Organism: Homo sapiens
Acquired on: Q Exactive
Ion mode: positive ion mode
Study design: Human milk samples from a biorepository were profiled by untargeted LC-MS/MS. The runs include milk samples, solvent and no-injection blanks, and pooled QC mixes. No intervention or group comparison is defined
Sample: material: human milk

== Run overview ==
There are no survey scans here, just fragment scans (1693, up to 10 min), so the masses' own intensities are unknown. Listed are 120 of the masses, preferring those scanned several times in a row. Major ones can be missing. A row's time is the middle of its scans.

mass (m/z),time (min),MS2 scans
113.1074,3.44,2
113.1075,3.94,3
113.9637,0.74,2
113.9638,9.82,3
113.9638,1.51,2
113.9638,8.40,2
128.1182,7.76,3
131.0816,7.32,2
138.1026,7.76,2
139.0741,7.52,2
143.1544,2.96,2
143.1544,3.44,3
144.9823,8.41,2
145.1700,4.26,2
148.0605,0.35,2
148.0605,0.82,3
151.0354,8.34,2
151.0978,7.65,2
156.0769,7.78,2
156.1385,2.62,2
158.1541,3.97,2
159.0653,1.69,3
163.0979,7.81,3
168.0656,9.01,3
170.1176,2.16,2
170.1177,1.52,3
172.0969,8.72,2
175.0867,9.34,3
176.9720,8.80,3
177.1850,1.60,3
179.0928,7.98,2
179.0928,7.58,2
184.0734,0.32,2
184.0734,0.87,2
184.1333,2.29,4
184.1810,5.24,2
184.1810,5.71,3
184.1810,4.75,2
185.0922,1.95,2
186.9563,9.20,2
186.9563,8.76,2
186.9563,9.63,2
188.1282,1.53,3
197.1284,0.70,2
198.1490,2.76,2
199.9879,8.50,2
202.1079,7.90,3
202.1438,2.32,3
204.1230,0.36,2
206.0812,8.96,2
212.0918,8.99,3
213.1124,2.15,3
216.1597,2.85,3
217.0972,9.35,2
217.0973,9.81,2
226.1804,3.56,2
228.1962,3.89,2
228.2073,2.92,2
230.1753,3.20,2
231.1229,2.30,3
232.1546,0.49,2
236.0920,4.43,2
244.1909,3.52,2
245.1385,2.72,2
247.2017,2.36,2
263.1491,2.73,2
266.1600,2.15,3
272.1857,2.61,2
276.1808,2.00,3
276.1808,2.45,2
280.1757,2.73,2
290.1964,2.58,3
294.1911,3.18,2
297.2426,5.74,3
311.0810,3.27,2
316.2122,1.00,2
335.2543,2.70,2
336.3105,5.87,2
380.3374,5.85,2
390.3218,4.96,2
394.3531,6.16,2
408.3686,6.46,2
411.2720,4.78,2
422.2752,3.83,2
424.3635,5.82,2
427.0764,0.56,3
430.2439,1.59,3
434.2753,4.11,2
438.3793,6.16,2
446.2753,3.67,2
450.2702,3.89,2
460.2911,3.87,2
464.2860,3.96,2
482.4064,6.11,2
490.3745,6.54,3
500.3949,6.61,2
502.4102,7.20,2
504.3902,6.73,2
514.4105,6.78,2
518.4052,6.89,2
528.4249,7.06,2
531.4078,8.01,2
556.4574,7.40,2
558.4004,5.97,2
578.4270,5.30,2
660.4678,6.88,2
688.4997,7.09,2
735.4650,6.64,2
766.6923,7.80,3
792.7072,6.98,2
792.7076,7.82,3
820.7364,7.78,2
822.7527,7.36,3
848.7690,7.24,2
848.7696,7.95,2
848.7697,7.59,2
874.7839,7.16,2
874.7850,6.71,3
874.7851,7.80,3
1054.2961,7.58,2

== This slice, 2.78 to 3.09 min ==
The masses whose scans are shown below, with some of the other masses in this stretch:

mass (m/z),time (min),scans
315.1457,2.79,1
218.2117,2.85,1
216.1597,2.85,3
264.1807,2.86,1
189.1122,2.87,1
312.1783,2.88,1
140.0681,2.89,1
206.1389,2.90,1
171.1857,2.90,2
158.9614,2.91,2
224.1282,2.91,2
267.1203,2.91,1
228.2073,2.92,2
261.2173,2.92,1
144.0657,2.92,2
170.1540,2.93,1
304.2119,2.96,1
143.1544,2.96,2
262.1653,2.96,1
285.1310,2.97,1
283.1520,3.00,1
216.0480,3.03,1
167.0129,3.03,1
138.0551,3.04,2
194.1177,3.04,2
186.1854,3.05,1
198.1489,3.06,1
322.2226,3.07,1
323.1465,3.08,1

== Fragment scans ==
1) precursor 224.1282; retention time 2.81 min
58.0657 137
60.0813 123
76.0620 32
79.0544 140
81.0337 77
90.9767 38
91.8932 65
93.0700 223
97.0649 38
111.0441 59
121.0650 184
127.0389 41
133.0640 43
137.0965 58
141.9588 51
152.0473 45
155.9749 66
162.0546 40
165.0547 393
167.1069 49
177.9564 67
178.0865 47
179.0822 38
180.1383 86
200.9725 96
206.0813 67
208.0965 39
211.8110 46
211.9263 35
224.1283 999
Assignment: Composition C12H18NO3+; not identified further. Estimated probability 0.98.
Peak formulas, by exact mass:
  58.0657 C3H8N+
  60.0813 C3H10N+
  79.0544 C6H7+
  81.0337 C5H5O+
  93.0700 C7H9+
  97.0649 C6H9O+
  111.0441 C6H7O2+
  121.0650 C8H9O+
  127.0389 C6H7O3+ loss of C6H11N
  133.0640 C9H9O+ loss of C3H9NO2
  137.0965 C9H13O+ loss of C3H5NO2
  152.0473 C8H8O3+•
  162.0546 C9H8NO2+
  165.0547 C9H9O3+ loss of C3H9N
  167.1069 C10H15O2+ loss of C2H3NO
  178.0865 C10H12NO2+ loss of C2H6O
  180.1383 C11H18NO+ loss of CO2
  208.0965 C11H14NO3+ loss of CH4
  224.1283 C12H18NO3+ (precursor)

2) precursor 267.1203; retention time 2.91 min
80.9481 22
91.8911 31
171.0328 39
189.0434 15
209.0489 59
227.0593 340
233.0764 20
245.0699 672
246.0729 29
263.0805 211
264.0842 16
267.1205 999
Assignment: Composition C12H20NaO5+; not identified further. Another ion of the same compound would help confirm this. Much of the strong signal is not assigned to this ion.

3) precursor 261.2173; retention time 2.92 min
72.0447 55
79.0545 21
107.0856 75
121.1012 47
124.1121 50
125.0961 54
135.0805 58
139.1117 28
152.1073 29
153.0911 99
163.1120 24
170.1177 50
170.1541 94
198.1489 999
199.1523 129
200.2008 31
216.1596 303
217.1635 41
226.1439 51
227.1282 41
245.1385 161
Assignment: Tentative formulas, best first: C13H29N2O3+, score 0.18. Losses from the precursor: C2H7N to 216.1596. Small ions: 170.1541 C10H20NO+, 125.0961 C8H13O+, 72.0447 C3H6NO+.

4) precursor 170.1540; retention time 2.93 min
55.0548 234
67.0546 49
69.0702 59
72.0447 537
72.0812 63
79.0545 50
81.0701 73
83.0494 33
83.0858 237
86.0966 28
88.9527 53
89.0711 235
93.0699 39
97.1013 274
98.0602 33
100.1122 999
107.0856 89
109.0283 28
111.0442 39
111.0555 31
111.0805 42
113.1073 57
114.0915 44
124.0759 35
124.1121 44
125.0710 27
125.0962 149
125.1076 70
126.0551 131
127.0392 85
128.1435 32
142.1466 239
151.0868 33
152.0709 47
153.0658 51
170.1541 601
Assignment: C10H20NO+; most likely C10H19NO as [M+H]+. No structure assigned. Estimated probability 0.83.
Peak formulas, by exact mass:
  55.0548 C4H7+
  67.0546 C5H7+
  69.0702 C5H9+
  72.0447 C3H6NO+ loss of C7H14
  72.0812 C4H10N+ loss of C6H10O
  79.0545 C6H7+
  81.0701 C6H9+ loss of C4H11NO
  83.0858 C6H11+ loss of C4H9NO
  97.1013 C7H13+ loss of C3H7NO
  100.1122 C6H14N+ loss of C4H6O
  107.0856 C8H11+
  111.0805 C7H11O+ loss of C3H9N
  114.0915 C6H12NO+ loss of C4H8
  124.1121 C8H14N+ loss of C2H6O
  125.0962 C8H13O+ loss of C2H7N
  170.1541 C10H20NO+ (precursor)

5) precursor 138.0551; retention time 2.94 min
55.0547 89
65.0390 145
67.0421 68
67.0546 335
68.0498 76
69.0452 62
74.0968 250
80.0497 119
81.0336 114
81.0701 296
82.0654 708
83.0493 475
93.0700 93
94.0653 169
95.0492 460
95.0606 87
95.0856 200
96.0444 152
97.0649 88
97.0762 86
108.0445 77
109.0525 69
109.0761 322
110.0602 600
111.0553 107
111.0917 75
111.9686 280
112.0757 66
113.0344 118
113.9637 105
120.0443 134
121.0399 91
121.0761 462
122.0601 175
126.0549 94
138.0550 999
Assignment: Composition C7H8NO2+; not identified further. Estimated probability 0.99.
Peak formulas, by exact mass:
  55.0547 C4H7+ loss of C3HNO2
  65.0390 C5H5+ loss of C2H3NO2
  67.0546 C5H7+ loss of C2HNO2
  68.0498 C4H6N+ loss of C3H2O2
  80.0497 C5H6N+ loss of C2H2O2
  81.0336 C5H5O+ loss of C2H3NO
  82.0654 C5H8N+ loss of C2O2
  83.0493 C5H7O+ loss of C2HNO
  94.0653 C6H8N+ loss of CO2
  95.0492 C6H7O+ loss of HNCO
  96.0444 C5H6NO+ loss of C2H2O
  108.0445 C6H6NO+ loss of CH2O
  110.0602 C6H8NO+ loss of CO
  120.0443 C7H6NO+ loss of H2O
  138.0550 C7H8NO2+ (precursor)

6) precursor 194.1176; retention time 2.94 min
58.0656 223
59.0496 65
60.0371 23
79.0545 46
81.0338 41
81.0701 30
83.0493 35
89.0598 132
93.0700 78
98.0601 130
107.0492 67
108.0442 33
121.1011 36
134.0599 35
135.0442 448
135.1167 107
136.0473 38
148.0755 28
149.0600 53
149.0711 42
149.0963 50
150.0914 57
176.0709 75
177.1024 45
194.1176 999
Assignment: Composition C11H16NO2+; not identified further. Estimated probability 0.99.
Peak formulas, by exact mass:
  58.0656 C3H8N+
  59.0496 C3H7O+
  79.0545 C6H7+
  81.0338 C5H5O+
  81.0701 C6H9+
  83.0493 C5H7O+
  93.0700 C7H9+
  98.0601 C5H8NO+ loss of C6H8O
  107.0492 C7H7O+ loss of C4H9NO
  108.0442 C6H6NO+ loss of C5H10O
  121.1011 C9H13+ loss of C2H3NO2
  134.0599 C8H8NO+ loss of C3H8O
  135.0442 C8H7O2+ loss of C3H9N
  135.1167 C10H15+ loss of CHNO2
  148.0755 C9H10NO+ loss of C2H6O
  149.0600 C9H9O2+ loss of C2H7N
  149.0963 C10H13O+ loss of CH3NO
  150.0914 C9H12NO+ loss of C2H4O
  194.1176 C11H16NO2+ (precursor)
Candidates, with the chance of each:
  (3-carboxyphenyl)methyl-trimethylazanium, C[N+](C)(C)Cc1cccc(C(=O)O)c1 as [M]+, p=0.22
  (4-carboxyphenyl)methyl-trimethylazanium, C[N+](C)(C)Cc1ccc(C(=O)O)cc1 as [M]+, p=0.15
  1,3-Benzodioxolylbutanamine, CCC(N)Cc1ccc2c(c1)OCO2 as [M+H]+, p=0.08
  C[N+](C)(C)Cc1ccc2c(c1)OCO2 as [M]+ (in silico), p=0.03
  none of these, p=0.52

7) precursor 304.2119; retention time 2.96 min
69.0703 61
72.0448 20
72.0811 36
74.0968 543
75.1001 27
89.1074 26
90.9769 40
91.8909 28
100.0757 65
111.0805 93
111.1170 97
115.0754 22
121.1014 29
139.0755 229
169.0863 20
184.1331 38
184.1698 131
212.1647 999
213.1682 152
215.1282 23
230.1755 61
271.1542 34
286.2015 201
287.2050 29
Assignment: C15H30NO5+; most likely C15H29NO5 as [M+H]+. No structure assigned. Estimated probability 0.98. Class: Fatty Acyls.
Peak formulas, by exact mass:
  69.0703 C5H9+
  74.0968 C4H12N+
  100.0757 C5H10NO+
  111.0805 C7H11O+
  111.1170 C8H15+
  139.0755 C8H11O2+
  184.1698 C11H22NO+
  212.1647 C12H22NO2+ loss of C3H8O3
  230.1755 C12H24NO3+ loss of C3H6O2
  286.2015 C15H28NO4+ loss of H2O
Candidates for C15H29NO5 [M+H]+, with the chance of each:
  CCN(CC)C(=O)CCCCCCC(=O)OCC(O)CO (in silico), p=0.11
  none of these, p=0.89

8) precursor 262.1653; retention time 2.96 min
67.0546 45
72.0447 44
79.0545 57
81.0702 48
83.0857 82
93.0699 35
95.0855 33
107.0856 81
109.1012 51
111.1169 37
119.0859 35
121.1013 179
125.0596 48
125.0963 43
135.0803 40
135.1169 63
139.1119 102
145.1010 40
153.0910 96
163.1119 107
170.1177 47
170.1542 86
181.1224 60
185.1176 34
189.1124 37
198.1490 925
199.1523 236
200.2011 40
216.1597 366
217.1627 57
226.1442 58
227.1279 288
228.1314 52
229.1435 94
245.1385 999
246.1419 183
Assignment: Composition C12H24NO5+; not identified further. Estimated probability 1.00.
Peak formulas, by exact mass:
  67.0546 C5H7+
  79.0545 C6H7+
  81.0702 C6H9+
  83.0857 C6H11+
  107.0856 C8H11+
  109.1012 C8H13+
  121.1013 C9H13+
  125.0596 C7H9O2+
  125.0963 C8H13O+
  135.0803 C9H11O+
  135.1169 C10H15+
  139.1119 C9H15O+
  145.1010 C11H13+
  153.0910 C9H13O2+
  163.1119 C11H15O+
  170.1177 C9H16NO2+ loss of C3H8O3
  170.1542 C10H20NO+ loss of C2H4O4
  181.1224 C11H17O2+
  198.1490 C11H20NO2+ loss of CH2O2 + H2O
  216.1597 C11H22NO3+ loss of CH2O2
  226.1442 C12H20NO3+ loss of 2 H2O
  227.1279 C12H19O4+ loss of H2O + NH3
  245.1385 C12H21O5+ loss of NH3

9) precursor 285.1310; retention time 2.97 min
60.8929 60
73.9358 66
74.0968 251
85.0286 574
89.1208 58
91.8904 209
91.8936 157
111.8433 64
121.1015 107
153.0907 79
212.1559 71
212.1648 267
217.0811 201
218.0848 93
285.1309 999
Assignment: Composition C12H22NaO6+; not identified further. Another ion of the same compound would help confirm this.

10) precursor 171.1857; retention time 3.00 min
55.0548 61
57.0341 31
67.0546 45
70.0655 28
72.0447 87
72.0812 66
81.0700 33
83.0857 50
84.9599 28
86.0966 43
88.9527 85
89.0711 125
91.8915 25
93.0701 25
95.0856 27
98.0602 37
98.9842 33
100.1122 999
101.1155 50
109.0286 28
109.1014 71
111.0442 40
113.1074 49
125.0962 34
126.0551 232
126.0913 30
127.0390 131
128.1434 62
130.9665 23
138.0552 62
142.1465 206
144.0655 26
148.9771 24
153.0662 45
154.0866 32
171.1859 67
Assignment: C10H23N2+; most likely C10H22N2 as [M+H]+. No structure assigned. Estimated probability 0.89.
Peak formulas, by exact mass:
  55.0548 C4H7+
  67.0546 C5H7+
  72.0812 C4H10N+ loss of C6H13N
  83.0857 C6H11+ loss of C4H12N2
  86.0966 C5H12N+ loss of C5H11N
  100.1122 C6H14N+ loss of C4H9N
  113.1074 C6H13N2+ loss of C4H10
  128.1434 C8H18N+ loss of C2H5N
  171.1859 C10H23N2+ (precursor)

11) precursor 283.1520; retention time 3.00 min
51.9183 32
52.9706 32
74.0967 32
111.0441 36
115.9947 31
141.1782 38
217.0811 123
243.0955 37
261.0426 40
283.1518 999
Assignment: Small ions: 74.0967 C4H12N+.

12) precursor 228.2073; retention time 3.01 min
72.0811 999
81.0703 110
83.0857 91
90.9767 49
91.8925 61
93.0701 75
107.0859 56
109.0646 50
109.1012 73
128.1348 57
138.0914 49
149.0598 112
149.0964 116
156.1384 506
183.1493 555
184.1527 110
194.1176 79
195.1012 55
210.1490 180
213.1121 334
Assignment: Composition C12H26N3O+; not identified further. Estimated probability 0.92.
Peak formulas, by exact mass:
  72.0811 C4H10N+
  81.0703 C6H9+
  83.0857 C6H11+
  93.0701 C7H9+
  107.0859 C8H11+
  109.0646 C7H9O+
  109.1012 C8H13+
  156.1384 C9H18NO+ loss of C3H8N2
  183.1493 C10H19N2O+ loss of C2H7N

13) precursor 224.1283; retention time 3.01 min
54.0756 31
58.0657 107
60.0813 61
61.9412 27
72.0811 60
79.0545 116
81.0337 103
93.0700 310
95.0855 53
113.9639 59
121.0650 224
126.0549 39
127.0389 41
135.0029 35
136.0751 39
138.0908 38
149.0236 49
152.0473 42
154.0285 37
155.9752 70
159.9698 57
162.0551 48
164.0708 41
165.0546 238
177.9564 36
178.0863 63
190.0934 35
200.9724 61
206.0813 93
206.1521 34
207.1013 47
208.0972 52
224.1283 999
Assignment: Composition C12H18NO3+; not identified further. Estimated probability 0.98.
Peak formulas, by exact mass:
  58.0657 C3H8N+
  60.0813 C3H10N+
  72.0811 C4H10N+
  79.0545 C6H7+
  81.0337 C5H5O+
  93.0700 C7H9+
  95.0855 C7H11+
  121.0650 C8H9O+
  126.0549 C6H8NO2+ loss of C6H10O
  127.0389 C6H7O3+ loss of C6H11N
  136.0751 C8H10NO+ loss of C4H8O2
  138.0908 C8H12NO+ loss of C4H6O2
  152.0473 C8H8O3+•
  162.0551 C9H8NO2+
  164.0708 C9H10NO2+ loss of C3H8O
  165.0546 C9H9O3+ loss of C3H9N
  178.0863 C10H12NO2+ loss of C2H6O
  207.1013 C12H15O3+ loss of NH3
  208.0972 C11H14NO3+ loss of CH4
  224.1283 C12H18NO3+ (precursor)

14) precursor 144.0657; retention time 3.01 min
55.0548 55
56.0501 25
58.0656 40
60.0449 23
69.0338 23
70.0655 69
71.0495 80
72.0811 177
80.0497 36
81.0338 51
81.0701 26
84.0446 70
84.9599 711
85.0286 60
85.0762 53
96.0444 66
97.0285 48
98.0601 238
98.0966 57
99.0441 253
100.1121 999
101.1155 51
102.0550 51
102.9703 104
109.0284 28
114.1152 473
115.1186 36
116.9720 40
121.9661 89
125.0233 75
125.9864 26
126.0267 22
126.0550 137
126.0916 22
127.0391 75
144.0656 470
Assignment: Composition C6H10NO3+; not identified further. Much of the strong signal is not assigned to this ion.

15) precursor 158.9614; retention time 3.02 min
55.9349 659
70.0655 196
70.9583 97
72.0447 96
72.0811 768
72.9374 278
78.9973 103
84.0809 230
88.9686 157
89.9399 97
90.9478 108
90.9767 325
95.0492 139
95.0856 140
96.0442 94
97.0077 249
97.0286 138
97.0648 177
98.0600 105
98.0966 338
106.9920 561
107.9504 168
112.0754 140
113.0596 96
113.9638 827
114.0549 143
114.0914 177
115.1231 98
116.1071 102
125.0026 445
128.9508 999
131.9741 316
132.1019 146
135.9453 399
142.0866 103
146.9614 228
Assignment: Reads as salt cluster ion. Estimated probability 0.80.

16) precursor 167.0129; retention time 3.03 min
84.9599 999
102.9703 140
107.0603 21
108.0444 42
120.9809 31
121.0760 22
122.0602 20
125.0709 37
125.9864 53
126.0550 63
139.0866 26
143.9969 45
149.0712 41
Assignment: Reads as calcium adduct ion (CaC5H7N2O2+). Estimated probability 0.65.

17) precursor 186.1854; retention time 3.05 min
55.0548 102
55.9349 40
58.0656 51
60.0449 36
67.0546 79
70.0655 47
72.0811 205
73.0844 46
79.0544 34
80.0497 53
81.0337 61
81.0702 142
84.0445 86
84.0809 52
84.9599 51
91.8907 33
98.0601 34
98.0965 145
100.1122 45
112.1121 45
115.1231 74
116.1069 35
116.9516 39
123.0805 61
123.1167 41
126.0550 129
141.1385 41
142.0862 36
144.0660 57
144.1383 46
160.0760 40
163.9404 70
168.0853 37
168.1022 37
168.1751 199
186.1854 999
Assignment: C11H24NO+; most likely C11H23NO as [M+H]+. No structure assigned. Estimated probability 0.80.
Peak formulas, by exact mass:
  55.0548 C4H7+
  58.0656 C3H8N+
  60.0449 C2H6NO+
  67.0546 C5H7+
  70.0655 C4H8N+
  72.0811 C4H10N+
  79.0544 C6H7+
  81.0702 C6H9+
  84.0809 C5H10N+
  98.0965 C6H12N+ loss of C5H12O
  100.1122 C6H14N+ loss of C5H10O
  112.1121 C7H14N+ loss of C4H10O
  116.1069 C6H14NO+ loss of C5H10
  123.1167 C9H15+
  144.1383 C8H18NO+ loss of C3H6
  168.1751 C11H22N+ loss of H2O
  186.1854 C11H24NO+ (precursor)

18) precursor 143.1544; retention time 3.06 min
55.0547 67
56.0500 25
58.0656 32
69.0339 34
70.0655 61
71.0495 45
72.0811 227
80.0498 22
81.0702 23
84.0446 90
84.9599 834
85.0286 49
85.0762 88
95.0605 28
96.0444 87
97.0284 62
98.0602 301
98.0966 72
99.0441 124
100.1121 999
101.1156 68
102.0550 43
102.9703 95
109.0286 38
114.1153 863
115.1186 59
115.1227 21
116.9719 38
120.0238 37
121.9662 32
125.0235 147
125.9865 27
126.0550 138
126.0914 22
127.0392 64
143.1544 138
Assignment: C8H19N2+; most likely C8H18N2 as [M+H]+. No structure assigned. Estimated probability 0.81.
Peak formulas, by exact mass:
  55.0547 C4H7+ loss of C4H12N2
  70.0655 C4H8N+ loss of C4H11N
  72.0811 C4H10N+ loss of C4H9N
  85.0762 C4H9N2+ loss of C4H10
  98.0966 C6H12N+ loss of C2H7N
  100.1121 C6H14N+ loss of C2H5N
  143.1544 C8H19N2+ (precursor)

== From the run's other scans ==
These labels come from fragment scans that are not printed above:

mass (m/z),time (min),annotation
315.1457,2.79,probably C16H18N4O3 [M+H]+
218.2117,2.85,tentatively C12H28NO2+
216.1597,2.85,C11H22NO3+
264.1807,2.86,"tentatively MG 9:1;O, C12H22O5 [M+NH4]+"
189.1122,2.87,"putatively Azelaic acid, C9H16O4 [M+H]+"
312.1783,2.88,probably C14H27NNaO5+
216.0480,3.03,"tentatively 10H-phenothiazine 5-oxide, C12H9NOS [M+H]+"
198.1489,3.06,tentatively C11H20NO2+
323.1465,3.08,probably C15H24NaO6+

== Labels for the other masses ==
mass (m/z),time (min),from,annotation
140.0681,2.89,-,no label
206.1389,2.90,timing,probably [M+NH4]+ of the molecule that gives 189.1122 (putatively Azelaic acid)
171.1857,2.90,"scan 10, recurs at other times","probably C10H22N2 [M+H]+ (perhaps background, or a peak's tail)"
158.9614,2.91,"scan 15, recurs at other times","probably a salt cluster ion (perhaps background, or a peak's tail)"
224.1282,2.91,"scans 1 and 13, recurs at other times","C12H18NO3+ (perhaps background, or a peak's tail)"
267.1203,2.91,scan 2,probably C12H20NaO5+ (the spectrum may be mixed)
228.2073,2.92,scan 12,C12H26N3O+
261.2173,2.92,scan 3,no label
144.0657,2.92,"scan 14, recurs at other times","probably C6H10NO3+ (the spectrum may be mixed) (perhaps background, or a peak's tail)"
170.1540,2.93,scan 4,probably C10H19NO [M+H]+
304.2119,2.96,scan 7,probably C15H29NO5 [M+H]+
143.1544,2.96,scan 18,probably C8H18N2 [M+H]+
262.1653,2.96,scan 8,C12H24NO5+
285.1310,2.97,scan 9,probably C12H22NaO6+
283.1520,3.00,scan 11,no label
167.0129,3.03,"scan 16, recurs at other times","probably a calcium adduct ion (perhaps background, or a peak's tail)"
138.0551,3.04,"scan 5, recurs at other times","C7H8NO2+ (perhaps background, or a peak's tail)"
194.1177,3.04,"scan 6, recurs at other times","C11H16NO2+ (perhaps background, or a peak's tail)"
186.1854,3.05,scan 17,probably C11H23NO [M+H]+
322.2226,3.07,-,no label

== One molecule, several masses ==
- At 2.87 min, 2 masses probably come from one molecule, putatively Azelaic acid (C9H16O4): 189.1122 [M+H]+ and 206.1389 [M+NH4]+.